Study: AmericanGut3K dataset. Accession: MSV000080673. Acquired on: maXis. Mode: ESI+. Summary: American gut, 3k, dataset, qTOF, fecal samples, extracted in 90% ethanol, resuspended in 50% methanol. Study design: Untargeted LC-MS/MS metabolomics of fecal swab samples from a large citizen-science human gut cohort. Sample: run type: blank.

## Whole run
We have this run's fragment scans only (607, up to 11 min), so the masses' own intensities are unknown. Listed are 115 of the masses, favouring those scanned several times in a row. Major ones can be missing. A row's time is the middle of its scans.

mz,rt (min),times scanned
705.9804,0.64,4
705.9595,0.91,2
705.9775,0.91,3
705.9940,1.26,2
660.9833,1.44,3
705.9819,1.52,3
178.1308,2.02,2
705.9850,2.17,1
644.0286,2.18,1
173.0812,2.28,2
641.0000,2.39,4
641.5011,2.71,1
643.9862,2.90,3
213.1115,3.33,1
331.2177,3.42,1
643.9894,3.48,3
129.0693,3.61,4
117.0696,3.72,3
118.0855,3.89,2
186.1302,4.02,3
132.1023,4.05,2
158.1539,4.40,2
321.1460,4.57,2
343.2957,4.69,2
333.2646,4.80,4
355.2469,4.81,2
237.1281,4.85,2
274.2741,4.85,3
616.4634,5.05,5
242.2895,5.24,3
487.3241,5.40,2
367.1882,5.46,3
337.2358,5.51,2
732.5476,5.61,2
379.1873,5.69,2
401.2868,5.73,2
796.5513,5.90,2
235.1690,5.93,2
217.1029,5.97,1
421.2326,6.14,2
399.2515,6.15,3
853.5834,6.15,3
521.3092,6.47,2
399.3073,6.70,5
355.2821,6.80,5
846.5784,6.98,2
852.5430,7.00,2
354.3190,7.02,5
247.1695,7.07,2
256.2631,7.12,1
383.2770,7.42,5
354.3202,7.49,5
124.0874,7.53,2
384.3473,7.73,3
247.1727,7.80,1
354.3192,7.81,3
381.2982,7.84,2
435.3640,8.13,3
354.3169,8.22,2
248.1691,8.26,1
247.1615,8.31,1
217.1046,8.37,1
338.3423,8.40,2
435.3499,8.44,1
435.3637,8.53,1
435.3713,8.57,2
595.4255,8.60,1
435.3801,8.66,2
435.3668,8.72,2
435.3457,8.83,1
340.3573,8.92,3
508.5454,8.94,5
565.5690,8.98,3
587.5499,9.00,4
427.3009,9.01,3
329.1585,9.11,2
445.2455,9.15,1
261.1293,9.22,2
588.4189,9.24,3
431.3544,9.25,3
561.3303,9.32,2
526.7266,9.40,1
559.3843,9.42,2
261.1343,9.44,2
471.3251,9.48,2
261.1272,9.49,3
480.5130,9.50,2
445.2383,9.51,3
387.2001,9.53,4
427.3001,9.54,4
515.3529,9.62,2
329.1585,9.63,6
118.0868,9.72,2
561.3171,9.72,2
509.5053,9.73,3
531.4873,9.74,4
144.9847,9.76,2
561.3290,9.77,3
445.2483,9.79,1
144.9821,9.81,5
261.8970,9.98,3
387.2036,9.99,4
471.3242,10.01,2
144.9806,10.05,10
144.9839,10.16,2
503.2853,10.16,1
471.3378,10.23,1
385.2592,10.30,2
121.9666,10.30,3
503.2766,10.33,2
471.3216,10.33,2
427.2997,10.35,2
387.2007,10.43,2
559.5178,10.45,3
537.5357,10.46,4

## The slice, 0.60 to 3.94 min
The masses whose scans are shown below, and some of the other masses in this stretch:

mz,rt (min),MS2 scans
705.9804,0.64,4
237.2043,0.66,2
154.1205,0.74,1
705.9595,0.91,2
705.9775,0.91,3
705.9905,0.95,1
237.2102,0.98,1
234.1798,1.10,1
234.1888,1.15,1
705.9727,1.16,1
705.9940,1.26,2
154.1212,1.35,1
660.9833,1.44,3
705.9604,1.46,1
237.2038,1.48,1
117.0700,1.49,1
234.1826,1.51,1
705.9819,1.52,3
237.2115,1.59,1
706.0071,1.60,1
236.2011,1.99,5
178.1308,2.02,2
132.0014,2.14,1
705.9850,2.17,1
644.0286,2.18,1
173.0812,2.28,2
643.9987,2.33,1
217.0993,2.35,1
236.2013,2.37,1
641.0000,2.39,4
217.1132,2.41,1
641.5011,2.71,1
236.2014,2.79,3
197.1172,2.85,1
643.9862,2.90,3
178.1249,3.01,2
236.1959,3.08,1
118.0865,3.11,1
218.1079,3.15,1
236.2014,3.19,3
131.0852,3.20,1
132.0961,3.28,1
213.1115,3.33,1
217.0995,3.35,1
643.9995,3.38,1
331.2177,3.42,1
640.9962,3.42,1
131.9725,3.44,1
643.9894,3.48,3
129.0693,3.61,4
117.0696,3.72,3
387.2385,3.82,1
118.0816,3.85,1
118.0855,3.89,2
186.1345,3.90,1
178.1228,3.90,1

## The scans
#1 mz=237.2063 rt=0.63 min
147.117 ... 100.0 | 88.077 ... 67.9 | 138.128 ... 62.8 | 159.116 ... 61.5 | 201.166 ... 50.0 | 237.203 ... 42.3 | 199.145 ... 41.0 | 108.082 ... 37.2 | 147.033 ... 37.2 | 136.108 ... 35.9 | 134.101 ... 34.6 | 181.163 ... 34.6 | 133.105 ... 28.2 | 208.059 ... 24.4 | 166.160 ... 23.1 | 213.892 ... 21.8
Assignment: Small ions: 138.128 C9H16N+.

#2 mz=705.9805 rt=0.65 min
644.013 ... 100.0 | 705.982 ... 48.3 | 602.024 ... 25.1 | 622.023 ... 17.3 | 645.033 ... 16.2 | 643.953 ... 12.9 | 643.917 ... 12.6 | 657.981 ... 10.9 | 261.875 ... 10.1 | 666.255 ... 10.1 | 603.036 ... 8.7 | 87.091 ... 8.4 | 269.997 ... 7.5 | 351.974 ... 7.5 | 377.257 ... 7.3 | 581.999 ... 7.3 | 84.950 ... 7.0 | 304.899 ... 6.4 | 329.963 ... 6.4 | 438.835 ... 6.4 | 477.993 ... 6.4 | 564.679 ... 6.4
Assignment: Small ions: 87.091 C4H11N2+.

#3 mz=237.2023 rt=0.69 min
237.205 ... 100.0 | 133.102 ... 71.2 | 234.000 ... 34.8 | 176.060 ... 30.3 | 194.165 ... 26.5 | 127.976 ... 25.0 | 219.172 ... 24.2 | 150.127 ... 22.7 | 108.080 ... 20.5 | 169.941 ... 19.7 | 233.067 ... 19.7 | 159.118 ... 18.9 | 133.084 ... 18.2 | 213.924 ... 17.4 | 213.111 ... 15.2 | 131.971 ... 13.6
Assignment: Unknown.

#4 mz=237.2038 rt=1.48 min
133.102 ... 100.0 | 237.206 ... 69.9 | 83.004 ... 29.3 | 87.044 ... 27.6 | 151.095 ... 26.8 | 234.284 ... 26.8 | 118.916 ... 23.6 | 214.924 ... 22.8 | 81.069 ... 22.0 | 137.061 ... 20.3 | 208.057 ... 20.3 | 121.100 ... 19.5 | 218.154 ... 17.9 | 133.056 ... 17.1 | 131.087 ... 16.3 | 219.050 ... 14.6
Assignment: Unassigned.

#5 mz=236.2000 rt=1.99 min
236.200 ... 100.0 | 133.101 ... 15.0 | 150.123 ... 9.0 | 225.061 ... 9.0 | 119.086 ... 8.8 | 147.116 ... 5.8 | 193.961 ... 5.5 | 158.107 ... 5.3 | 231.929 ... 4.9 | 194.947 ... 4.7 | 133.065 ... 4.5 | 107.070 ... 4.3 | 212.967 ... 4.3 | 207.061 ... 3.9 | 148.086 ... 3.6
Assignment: Best ion formula, uncertain: C15H26NO+. This scan alone may not settle the call.

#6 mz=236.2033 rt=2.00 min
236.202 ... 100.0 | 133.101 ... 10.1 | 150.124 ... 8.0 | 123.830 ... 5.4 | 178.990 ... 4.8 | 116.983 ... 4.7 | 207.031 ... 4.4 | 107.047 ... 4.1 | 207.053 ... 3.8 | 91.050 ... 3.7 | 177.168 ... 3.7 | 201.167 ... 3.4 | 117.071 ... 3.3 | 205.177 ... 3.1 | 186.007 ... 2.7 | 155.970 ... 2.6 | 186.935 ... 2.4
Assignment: Mass differences fit H2O + NH3 to 201.167.

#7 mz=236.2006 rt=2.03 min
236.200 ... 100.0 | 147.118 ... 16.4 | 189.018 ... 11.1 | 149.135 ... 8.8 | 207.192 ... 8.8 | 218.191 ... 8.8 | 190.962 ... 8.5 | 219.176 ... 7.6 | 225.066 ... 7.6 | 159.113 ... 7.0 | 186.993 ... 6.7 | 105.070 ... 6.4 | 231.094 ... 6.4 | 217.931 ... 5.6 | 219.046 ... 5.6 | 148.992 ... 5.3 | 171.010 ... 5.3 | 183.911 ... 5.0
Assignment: Best ion formula, uncertain: C15H26NO+.

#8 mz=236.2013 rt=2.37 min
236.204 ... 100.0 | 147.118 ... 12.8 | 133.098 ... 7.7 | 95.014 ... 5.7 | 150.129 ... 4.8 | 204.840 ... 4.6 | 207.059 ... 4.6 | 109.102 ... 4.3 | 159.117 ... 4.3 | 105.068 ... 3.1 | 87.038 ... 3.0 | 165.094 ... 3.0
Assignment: Small ions: 109.102 C8H13+.

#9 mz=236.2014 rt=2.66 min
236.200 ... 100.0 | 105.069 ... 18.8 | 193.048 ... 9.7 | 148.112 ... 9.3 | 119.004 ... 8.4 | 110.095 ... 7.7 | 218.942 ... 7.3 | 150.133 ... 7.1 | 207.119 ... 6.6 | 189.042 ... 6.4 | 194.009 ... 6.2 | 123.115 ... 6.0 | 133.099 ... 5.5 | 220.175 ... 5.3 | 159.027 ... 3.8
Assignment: Best ion formula, uncertain: C15H26NO+.

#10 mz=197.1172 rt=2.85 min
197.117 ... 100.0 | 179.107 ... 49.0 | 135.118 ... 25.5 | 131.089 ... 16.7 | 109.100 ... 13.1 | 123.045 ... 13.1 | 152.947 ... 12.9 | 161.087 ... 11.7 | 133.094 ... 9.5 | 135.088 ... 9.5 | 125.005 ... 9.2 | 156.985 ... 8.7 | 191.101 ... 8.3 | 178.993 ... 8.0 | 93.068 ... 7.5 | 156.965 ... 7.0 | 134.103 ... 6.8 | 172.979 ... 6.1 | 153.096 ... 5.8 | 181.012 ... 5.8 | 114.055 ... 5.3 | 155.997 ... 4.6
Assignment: Ion C11H17O3+, likely [M+H]+ of C11H16O3; structure open.

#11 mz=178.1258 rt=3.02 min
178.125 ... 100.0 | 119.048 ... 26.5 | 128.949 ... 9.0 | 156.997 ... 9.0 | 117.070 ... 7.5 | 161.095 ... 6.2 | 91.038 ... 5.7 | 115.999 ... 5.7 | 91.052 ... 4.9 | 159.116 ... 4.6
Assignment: Unknown.

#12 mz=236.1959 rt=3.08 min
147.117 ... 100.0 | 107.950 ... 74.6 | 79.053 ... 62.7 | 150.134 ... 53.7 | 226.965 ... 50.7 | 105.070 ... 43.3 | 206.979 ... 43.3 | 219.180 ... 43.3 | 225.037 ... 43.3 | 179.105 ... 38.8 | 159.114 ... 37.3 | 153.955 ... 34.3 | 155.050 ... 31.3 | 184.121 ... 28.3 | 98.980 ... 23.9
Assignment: Unknown.

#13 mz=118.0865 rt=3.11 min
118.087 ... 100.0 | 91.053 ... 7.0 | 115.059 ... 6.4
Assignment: Best ion formula, uncertain: C5H12NO2+. This scan alone may not settle the call.

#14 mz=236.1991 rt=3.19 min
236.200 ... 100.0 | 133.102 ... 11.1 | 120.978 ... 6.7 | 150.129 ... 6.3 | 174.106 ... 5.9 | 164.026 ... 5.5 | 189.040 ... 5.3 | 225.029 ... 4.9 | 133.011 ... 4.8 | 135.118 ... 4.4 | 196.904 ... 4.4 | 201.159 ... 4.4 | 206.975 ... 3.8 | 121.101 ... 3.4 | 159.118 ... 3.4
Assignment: Best ion formula, uncertain: C15H26NO+. This scan alone may not settle the call.

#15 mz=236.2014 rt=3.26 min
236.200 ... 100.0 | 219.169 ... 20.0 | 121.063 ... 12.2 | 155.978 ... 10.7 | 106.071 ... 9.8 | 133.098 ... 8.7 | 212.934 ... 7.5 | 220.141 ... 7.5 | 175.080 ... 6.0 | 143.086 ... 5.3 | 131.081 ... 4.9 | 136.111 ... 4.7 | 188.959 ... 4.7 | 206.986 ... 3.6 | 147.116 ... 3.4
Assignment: Composition C15H26NO+; not identified further. This scan alone may not settle the call.

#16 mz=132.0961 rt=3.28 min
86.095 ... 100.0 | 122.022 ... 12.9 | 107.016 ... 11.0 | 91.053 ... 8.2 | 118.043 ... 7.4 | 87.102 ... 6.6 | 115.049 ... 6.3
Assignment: No annotation.

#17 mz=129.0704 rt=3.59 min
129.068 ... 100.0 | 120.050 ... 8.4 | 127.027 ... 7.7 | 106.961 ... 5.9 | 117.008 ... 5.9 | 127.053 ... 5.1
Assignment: Best ion formula, uncertain: C10H9+. This scan alone may not settle the call.

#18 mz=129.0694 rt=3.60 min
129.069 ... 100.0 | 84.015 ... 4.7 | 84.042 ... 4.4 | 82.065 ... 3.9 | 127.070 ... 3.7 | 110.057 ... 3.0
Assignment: Best ion formula, uncertain: C10H9+.

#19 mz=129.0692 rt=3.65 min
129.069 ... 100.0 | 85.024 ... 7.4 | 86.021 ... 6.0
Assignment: Best ion formula, uncertain: C10H9+. This scan alone may not settle the call.

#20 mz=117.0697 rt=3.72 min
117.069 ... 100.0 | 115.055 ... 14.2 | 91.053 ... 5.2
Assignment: Best ion formula, uncertain: C9H9+. This scan alone may not settle the call.

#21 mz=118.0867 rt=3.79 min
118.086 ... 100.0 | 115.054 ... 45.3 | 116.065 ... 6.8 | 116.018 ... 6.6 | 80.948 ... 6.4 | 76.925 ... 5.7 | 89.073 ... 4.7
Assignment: Best ion formula, uncertain: C5H12NO2+. This scan alone may not settle the call.

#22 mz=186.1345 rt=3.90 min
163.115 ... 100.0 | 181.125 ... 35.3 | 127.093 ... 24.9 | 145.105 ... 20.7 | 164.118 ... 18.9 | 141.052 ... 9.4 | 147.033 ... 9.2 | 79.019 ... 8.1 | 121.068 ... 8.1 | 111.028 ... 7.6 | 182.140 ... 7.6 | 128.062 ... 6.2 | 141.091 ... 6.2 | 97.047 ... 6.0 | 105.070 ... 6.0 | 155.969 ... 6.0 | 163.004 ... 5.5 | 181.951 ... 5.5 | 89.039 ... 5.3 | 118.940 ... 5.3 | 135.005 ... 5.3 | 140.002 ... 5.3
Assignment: Not annotated.

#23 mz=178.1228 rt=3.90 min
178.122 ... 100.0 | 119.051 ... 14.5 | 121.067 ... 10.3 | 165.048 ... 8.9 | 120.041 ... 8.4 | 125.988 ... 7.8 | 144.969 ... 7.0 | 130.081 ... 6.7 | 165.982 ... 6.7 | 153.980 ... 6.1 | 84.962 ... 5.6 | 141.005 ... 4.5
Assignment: Composition C11H16NO+; not identified further. This scan alone may not settle the call.

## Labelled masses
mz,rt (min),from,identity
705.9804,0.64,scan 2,unknown
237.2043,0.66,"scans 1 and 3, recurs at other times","unknown (perhaps background, or a peak's tail)"
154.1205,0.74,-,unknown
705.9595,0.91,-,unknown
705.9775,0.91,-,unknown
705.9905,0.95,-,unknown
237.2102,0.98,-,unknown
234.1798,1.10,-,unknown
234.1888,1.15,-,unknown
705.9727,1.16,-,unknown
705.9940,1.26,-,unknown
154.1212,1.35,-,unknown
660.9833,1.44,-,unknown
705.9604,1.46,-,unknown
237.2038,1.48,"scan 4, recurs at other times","unknown (perhaps background, or a peak's tail)"
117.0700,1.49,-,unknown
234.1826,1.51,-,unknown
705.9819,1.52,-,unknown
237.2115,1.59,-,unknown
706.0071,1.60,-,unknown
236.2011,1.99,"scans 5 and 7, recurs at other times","tentatively C15H26NO+ (perhaps background, or a peak's tail)"
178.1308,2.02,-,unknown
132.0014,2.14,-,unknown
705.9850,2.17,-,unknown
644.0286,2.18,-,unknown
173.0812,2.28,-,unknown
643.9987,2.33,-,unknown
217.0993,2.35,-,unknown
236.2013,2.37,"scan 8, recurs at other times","unknown (perhaps background, or a peak's tail)"
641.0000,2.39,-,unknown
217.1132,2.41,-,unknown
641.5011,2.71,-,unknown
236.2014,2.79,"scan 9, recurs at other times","tentatively C15H26NO+ (perhaps background, or a peak's tail)"
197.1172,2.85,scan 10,probably C11H16O3 [M+H]+
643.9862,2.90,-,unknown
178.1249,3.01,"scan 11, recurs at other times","unknown (perhaps background, or a peak's tail)"
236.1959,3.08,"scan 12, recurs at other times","unknown (perhaps background, or a peak's tail)"
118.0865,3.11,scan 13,tentatively C5H12NO2+
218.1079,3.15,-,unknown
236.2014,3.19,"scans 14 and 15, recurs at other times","tentatively C15H26NO+ (perhaps background, or a peak's tail)"
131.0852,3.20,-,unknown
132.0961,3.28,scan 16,unknown
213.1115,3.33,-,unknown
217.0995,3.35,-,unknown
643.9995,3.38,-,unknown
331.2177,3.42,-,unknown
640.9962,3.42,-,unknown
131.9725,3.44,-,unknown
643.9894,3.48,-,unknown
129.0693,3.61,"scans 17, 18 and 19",tentatively C10H9+
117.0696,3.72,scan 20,tentatively C9H9+
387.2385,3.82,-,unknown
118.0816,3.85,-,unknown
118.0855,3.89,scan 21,tentatively C5H12NO2+
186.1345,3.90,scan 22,unknown
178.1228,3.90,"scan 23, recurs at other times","probably C11H16NO+ (perhaps background, or a peak's tail)"